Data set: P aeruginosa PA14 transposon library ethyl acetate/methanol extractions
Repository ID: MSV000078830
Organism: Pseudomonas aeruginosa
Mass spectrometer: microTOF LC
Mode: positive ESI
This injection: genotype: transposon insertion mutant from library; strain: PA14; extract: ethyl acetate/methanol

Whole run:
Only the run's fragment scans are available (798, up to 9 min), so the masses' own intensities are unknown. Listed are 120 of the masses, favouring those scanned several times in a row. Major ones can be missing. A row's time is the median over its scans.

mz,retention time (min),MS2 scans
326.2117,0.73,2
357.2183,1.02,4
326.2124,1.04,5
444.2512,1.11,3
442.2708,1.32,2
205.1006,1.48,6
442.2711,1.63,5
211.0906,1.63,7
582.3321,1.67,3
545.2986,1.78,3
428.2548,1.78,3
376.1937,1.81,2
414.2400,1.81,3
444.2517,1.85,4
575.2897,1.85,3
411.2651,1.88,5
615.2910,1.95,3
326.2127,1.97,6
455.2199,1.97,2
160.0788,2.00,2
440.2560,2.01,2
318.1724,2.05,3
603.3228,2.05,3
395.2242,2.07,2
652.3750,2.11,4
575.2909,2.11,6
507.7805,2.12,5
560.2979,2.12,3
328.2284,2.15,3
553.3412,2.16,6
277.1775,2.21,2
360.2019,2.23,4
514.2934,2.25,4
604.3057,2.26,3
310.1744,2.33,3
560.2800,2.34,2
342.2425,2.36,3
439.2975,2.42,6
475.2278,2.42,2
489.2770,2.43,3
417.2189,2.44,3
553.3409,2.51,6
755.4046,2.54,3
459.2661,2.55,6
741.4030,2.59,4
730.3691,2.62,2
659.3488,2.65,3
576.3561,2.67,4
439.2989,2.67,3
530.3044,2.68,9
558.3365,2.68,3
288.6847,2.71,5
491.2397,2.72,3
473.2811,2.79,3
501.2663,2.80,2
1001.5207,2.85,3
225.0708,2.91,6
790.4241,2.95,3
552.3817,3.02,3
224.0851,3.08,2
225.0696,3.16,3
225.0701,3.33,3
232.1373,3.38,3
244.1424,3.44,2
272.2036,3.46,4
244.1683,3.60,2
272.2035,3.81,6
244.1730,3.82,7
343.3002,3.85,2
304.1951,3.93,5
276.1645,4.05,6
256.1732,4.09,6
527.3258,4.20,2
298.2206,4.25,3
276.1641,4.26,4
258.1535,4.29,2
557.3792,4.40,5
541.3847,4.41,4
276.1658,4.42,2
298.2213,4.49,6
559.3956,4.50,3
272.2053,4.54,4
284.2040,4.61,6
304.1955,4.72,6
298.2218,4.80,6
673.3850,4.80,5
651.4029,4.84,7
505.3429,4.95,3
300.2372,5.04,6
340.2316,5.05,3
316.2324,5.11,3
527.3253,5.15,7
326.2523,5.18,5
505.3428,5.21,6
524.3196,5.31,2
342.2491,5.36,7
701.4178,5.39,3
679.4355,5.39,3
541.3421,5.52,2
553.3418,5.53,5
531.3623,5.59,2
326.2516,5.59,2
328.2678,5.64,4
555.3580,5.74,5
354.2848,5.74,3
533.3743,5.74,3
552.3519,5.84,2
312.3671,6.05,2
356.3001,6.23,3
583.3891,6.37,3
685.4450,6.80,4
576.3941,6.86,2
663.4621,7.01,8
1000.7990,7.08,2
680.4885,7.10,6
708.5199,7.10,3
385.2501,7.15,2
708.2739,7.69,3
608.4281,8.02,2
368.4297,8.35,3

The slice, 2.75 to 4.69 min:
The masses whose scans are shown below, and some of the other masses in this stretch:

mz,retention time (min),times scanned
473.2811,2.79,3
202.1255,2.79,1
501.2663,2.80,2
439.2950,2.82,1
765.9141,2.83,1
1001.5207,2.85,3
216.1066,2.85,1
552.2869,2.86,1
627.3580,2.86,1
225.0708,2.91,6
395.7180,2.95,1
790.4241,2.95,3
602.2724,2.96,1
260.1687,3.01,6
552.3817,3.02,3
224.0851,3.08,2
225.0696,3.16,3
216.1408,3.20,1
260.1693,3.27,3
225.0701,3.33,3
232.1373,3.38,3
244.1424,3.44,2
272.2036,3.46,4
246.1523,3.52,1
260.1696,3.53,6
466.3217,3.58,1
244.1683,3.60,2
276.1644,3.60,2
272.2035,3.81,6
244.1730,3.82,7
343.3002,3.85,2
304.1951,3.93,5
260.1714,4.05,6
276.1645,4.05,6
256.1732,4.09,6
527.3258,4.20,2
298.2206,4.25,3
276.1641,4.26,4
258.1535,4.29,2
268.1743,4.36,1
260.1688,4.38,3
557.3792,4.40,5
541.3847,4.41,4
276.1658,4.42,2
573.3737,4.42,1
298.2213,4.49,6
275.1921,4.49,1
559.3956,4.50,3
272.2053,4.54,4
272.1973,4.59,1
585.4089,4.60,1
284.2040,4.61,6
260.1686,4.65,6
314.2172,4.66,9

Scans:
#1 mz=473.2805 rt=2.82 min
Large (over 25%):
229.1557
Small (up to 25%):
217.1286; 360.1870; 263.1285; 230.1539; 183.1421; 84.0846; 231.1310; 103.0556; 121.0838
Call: C25H37N4O5+; most likely C25H36N4O5 as [M+H]+. No structure assigned. Class: Polypeptides. This scan alone may not settle the call.
Ranked candidates for C25H36N4O5 [M+H]+:
- CCC(C)C(NC(=O)C1CCCN1C(=O)C(Cc1ccccc1)NC(=O)C1CCCN1)C(=O)O (in silico): 15%
- CC(C)CC(NC(=O)C1CCCN1C(=O)C(Cc1ccccc1)NC(=O)C1CCCN1)C(=O)O (in silico): 3%
- none of these: 82%
Annotated peaks:
- m/z 103.0556 C8H7+
- m/z 217.1286 C8H17N4O3+
- m/z 229.1557 C11H21N2O3+
- m/z 230.1539 C15H20NO+
- m/z 263.1285 C15H19O4+

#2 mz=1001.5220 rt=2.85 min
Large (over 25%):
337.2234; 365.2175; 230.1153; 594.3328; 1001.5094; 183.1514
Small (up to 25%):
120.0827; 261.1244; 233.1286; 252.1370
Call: C50H69N10O12+; most likely C50H68N10O12 as [M+H]+. No structure assigned. Class: Carboxylic acids and derivatives. This scan alone may not settle the call.
Annotated peaks:
- m/z 233.1286 C13H17N2O2+
- m/z 1001.5094 precursor

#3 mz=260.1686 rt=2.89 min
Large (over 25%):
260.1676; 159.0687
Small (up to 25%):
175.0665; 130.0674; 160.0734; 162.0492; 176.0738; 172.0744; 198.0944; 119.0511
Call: Likely calcium adduct ion: CaC15H26N+. This scan alone may not settle the call.

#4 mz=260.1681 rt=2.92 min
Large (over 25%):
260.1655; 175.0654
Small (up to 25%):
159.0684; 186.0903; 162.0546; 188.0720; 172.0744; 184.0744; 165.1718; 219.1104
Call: Likely calcium adduct ion: CaC15H26N+.

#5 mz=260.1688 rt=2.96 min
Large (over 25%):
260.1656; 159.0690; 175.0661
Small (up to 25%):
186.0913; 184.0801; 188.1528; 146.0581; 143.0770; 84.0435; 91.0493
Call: Likely calcium adduct ion: CaC15H26N+. This scan alone may not settle the call.

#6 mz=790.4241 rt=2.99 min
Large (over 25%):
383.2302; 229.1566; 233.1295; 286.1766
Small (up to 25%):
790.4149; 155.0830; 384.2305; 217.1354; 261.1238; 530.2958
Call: Likely CCC(C)C(NC(=O)C1CCCN1C(=O)CNC(=O)C1CCCN1C(=O)C(Cc1ccccc1)NC(=O)C1CCCN1C(=O)C(N)Cc1ccc(O)cc1)C(=O)O or a close isomer (C41H55N7O9, [M+H]+).
Annotated peaks:
- m/z 155.0830 C7H11N2O2+
- m/z 217.1354 C13H17N2O+
- m/z 233.1295 C13H17N2O2+
- m/z 261.1238 C14H17N2O3+
- m/z 790.4149 precursor

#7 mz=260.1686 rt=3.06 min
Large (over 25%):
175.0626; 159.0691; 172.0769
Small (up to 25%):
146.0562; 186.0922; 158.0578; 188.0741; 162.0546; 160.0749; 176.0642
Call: Likely calcium adduct ion: CaC15H26N+.

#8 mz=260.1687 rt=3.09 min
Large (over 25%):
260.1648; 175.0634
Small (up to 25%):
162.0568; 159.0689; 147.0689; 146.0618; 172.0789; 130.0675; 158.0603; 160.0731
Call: Likely calcium adduct ion: CaC15H26N+.

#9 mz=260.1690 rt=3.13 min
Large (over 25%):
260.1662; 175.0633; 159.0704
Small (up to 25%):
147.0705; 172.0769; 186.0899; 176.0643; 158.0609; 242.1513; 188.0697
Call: Likely calcium adduct ion: CaC15H26N+.

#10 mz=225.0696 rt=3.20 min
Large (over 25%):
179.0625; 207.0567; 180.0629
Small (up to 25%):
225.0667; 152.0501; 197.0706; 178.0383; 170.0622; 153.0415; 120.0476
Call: [M+H]+ of C13H8N2O2: phenazine-1-carboxylic acid, O=C(O)c1cccc2nc3ccccc3nc12.

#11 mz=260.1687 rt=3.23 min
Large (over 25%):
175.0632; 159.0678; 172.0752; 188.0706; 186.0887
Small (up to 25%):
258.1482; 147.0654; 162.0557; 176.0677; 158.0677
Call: Likely calcium adduct ion: CaC15H26N+. This scan alone may not settle the call.

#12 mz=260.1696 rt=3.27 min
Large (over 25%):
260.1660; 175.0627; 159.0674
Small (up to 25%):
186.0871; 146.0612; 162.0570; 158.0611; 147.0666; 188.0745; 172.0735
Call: Likely calcium adduct ion: CaC15H26N+.

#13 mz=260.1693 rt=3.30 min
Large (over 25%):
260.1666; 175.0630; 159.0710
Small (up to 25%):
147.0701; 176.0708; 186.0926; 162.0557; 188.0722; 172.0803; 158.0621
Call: Likely calcium adduct ion: CaC15H26N+. This scan alone may not settle the call.

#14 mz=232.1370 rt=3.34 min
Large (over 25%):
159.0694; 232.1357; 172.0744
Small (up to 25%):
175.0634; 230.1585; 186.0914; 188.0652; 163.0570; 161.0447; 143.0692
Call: Likely calcium adduct ion: CaC13H22N+. This scan alone may not settle the call.

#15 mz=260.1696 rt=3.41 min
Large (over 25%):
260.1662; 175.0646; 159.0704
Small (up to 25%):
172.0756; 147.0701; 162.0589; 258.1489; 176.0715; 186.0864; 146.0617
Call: Likely calcium adduct ion: CaC15H26N+.

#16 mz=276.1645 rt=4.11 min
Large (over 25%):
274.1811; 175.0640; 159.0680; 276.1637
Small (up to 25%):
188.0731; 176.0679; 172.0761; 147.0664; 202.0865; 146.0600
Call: C16H22NO3+; most likely C16H21NO3 as [M+H]+. No structure assigned. Class: Quinolines and derivatives.
Ranked candidates:
- 2-heptyl-1,3-dihydroxyquinolin-4-one, CCCCCCCc1c(O)c(=O)c2ccccc2n1O as [M+H]+: 14%
- 1-hydroxy-2-(7-hydroxyheptyl)quinolin-1-ium-4-ol, OCCCCCCCc1cc(O)c2ccccc2[n+]1O as [M+H]+: 11%
- 3-hydroxy-2-(7-hydroxyheptyl)-1H-quinolin-4-one, OCCCCCCCc1nc2ccccc2c(O)c1O as [M+H]+ (in silico): 11%
- none of these: 64%
Annotated peaks:
- m/z 146.0600 C9H8NO+
- m/z 172.0761 C11H10NO+
- m/z 202.0865 C12H12NO2+

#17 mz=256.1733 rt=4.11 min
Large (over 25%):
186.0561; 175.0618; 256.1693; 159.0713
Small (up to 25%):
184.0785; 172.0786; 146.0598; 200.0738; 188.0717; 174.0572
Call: Ion formula probably C17H22NO+. Some main peaks are unassigned, so the spectrum may be mixed.

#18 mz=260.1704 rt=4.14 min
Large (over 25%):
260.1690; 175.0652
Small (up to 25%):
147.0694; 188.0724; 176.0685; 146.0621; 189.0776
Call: Likely calcium adduct ion: CaC15H26N+. This scan alone may not settle the call.

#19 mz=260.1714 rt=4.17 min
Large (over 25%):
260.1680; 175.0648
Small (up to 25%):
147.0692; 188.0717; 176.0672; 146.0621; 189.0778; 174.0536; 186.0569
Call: Likely calcium adduct ion: CaC15H26N+. This scan alone may not settle the call.

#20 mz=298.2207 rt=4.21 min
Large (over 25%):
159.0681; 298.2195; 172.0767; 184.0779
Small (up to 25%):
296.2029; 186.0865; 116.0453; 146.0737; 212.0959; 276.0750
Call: Ion formula probably C20H28NO+. This scan alone may not settle the call.
Annotated peaks:
- m/z 172.0767 C11H10NO+
- m/z 298.2195 precursor

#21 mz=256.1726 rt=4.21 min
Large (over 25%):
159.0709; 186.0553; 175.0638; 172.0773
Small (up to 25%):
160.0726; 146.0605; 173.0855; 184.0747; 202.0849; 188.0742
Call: Ion formula probably C17H22NO+. This scan alone may not settle the call. Some main peaks are unassigned, so the spectrum may be mixed.

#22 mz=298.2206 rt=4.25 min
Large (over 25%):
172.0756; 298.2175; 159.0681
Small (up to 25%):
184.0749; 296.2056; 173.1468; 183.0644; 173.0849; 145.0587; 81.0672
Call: Ion formula probably C20H28NO+. This scan alone may not settle the call.
Annotated peaks:
- m/z 172.0756 C11H10NO+
- m/z 184.0749 C12H10NO+
- m/z 298.2175 precursor

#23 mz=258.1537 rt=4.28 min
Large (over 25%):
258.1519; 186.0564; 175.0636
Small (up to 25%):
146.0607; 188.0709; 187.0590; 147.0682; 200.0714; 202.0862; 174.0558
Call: Likely calcium adduct ion: CaC13H25NNa+.

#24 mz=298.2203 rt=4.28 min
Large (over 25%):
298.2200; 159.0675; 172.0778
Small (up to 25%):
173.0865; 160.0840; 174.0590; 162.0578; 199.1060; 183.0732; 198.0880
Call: Ion formula probably C20H28NO+. This scan alone may not settle the call.

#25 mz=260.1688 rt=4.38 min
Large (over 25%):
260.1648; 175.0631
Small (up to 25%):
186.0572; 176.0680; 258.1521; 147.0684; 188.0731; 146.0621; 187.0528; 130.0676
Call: C16H22NO2+; most likely C16H21NO2 as [M+H]+. No structure assigned.
Ranked candidates for C16H21NO2 [M+H]+:
- 2-heptyl-3-hydroxy-4(1H)-Quinolone, CCCCCCCc1nc2ccccc2c(O)c1O: 25%
- none of these: 75%

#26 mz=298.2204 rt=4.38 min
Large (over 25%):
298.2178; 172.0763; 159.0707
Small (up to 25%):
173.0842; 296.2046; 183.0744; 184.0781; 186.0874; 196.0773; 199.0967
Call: Tentatively CCCCCCCCC=CCc1cc(=O)c2ccccc2[nH]1 or a related isomer (C20H27NO, [M+H]+). Class: Quinolines and derivatives.
Ranked candidates for C20H27NO [M+H]+:
- CCCCCCCCC=CCc1cc(=O)c2ccccc2[nH]1: 49%
- 2-[(E)-dec-1-enyl]-1-methylquinolin-4-one, CCCCCCCCC=Cc1cc(=O)c2ccccc2n1C: 6%
- 2-octyl-1-prop-1-enylquinolin-4-one, CC=Cn1c(CCCCCCCC)cc(=O)c2ccccc21: 4%
- none of these: 41%
Annotated peaks:
- m/z 172.0763 C11H10NO+
- m/z 298.2178 precursor

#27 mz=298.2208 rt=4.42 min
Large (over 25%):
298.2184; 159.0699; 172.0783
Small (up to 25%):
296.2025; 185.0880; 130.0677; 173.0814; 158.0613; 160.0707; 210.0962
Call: Ion formula probably C20H28NO+.

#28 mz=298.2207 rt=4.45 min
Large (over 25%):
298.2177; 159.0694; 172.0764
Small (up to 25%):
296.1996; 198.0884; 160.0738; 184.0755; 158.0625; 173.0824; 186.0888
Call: Ion formula probably C20H28NO+. This scan alone may not settle the call.
Annotated peaks:
- m/z 172.0764 C11H10NO+
- m/z 184.0755 C12H10NO+
- m/z 298.2177 precursor

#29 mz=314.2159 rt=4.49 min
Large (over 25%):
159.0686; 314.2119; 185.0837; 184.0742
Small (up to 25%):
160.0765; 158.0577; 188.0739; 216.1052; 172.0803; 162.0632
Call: Ion formula probably C20H28NO2+. This scan alone may not settle the call.
Annotated peaks:
- m/z 160.0765 C10H10NO+
- m/z 314.2119 precursor

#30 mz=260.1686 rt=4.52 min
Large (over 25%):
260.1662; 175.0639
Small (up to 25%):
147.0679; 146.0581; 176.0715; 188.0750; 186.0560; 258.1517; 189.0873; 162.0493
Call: C16H22NO2+; most likely C16H21NO2 as [M+H]+. No structure assigned.
Ranked candidates for C16H21NO2 [M+H]+:
- 2-heptyl-3-hydroxy-4(1H)-Quinolone, CCCCCCCc1nc2ccccc2c(O)c1O: 24%
- none of these: 76%
Annotated peaks:
- m/z 176.0715 C10H10NO2+
- m/z 260.1662 precursor

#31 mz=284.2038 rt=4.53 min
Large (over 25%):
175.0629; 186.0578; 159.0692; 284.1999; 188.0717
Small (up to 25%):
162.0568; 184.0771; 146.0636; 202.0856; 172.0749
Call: Ion formula probably C19H26NO+. This scan alone may not settle the call. Some main peaks are unassigned, so the spectrum may be mixed.

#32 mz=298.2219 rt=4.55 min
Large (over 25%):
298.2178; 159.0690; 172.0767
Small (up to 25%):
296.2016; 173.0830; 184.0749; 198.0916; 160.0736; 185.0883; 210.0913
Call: Tentatively CCCCCCCCC=CCc1cc(=O)c2ccccc2[nH]1 or a related isomer (C20H27NO, [M+H]+). Class: Quinolines and derivatives.
Annotated peaks:
- m/z 172.0767 C11H10NO+
- m/z 184.0749 C12H10NO+
- m/z 198.0916 C13H12NO+
- m/z 298.2178 precursor

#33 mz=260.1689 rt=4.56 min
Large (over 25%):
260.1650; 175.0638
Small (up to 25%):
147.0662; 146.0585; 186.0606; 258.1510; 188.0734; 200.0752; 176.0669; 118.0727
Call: C16H22NO2+; most likely C16H21NO2 as [M+H]+. No structure assigned.
Ranked candidates for C16H21NO2 [M+H]+:
- 2-heptyl-3-hydroxy-4(1H)-Quinolone, CCCCCCCc1nc2ccccc2c(O)c1O: 24%
- none of these: 76%
Annotated peaks:
- m/z 146.0585 C9H8NO+
- m/z 260.1650 precursor

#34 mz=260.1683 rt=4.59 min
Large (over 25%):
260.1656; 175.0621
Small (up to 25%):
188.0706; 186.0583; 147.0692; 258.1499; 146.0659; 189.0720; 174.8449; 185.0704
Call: C16H22NO2+; most likely C16H21NO2 as [M+H]+. No structure assigned.
Ranked candidates for C16H21NO2 [M+H]+:
- 2-heptyl-3-hydroxy-4(1H)-Quinolone, CCCCCCCc1nc2ccccc2c(O)c1O: 24%
- none of these: 76%
Annotated peaks:
- m/z 188.0706 C11H10NO2+
- m/z 260.1656 precursor

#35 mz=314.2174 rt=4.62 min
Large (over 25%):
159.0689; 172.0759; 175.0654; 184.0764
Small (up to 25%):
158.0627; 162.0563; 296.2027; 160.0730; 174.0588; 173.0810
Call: Likely calcium adduct ion: CaC17H33NNa+.

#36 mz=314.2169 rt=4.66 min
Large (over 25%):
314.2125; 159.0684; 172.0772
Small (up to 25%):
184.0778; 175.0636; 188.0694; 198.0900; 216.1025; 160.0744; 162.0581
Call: C20H28NO2+; most likely C20H27NO2 as [M+H]+. No structure assigned.
Annotated peaks:
- m/z 172.0772 C11H10NO+
- m/z 184.0778 C12H10NO+
- m/z 188.0694 C11H10NO2+
- m/z 198.0900 C13H12NO+
- m/z 216.1025 C13H14NO2+
- m/z 314.2125 precursor

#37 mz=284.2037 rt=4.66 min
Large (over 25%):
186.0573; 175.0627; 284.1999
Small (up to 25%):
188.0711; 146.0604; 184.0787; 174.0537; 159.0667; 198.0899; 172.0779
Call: Ion formula probably C19H26NO+. This scan alone may not settle the call. Some main peaks are unassigned, so the spectrum may be mixed.

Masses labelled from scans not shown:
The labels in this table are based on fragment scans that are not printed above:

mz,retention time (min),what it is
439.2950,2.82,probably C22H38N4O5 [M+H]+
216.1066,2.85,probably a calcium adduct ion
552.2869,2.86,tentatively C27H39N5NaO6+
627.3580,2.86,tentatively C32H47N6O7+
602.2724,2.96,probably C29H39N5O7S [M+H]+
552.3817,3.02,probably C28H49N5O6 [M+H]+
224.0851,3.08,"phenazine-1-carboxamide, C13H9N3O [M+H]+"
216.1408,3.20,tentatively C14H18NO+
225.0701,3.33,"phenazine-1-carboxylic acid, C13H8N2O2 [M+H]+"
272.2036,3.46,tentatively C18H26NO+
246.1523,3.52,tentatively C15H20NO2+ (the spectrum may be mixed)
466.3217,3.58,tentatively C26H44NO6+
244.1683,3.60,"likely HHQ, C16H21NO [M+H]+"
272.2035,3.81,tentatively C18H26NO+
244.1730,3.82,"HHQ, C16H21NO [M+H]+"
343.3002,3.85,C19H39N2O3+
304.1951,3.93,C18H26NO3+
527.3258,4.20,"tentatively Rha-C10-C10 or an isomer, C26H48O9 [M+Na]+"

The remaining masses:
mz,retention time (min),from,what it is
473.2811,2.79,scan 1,probably C25H36N4O5 [M+H]+
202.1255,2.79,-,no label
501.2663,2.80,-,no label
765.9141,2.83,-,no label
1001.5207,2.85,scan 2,probably C50H68N10O12 [M+H]+
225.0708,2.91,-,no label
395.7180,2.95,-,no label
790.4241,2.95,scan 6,"likely CCC(C)C(NC(=O)C1CCCN1C(=O)CNC(=O)C1CCCN1C(=O)C(Cc1ccccc1)NC(=O)C1CCCN1C(=O)C(N)Cc1ccc(O)cc1)C(=O)O or an isomer, C41H55N7O9 [M+H]+"
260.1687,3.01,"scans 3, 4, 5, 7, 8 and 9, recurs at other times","probably a calcium adduct ion (perhaps background, or a peak's tail)"
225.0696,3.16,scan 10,"likely phenazine-1-carboxylic acid, C13H8N2O2 [M+H]+"
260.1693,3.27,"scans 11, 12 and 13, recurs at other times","probably a calcium adduct ion (perhaps background, or a peak's tail)"
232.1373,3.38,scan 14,probably a calcium adduct ion
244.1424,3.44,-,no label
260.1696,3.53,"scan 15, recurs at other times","probably a calcium adduct ion (perhaps background, or a peak's tail)"
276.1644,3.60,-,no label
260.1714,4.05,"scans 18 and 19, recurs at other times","probably a calcium adduct ion (perhaps background, or a peak's tail)"
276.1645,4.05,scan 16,probably C16H21NO3 [M+H]+
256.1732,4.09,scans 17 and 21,tentatively C17H22NO+ (the spectrum may be mixed)
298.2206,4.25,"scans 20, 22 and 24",tentatively C20H28NO+
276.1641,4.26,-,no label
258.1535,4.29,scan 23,probably a calcium adduct ion
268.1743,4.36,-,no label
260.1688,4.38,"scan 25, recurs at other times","probably C16H21NO2 [M+H]+ (perhaps background, or a peak's tail)"
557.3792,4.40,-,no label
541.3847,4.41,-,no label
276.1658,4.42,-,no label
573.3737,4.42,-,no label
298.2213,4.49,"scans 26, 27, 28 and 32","tentatively CCCCCCCCC=CCc1cc(=O)c2ccccc2[nH]1 or an isomer, C20H27NO [M+H]+"
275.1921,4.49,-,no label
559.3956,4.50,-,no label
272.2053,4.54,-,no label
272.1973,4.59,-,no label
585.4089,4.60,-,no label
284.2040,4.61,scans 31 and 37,tentatively C19H26NO+ (the spectrum may be mixed)
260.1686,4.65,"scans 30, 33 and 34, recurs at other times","probably C16H21NO2 [M+H]+ (perhaps background, or a peak's tail)"
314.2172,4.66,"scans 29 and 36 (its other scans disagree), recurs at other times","probably C20H27NO2 [M+H]+ (perhaps background, or a peak's tail)"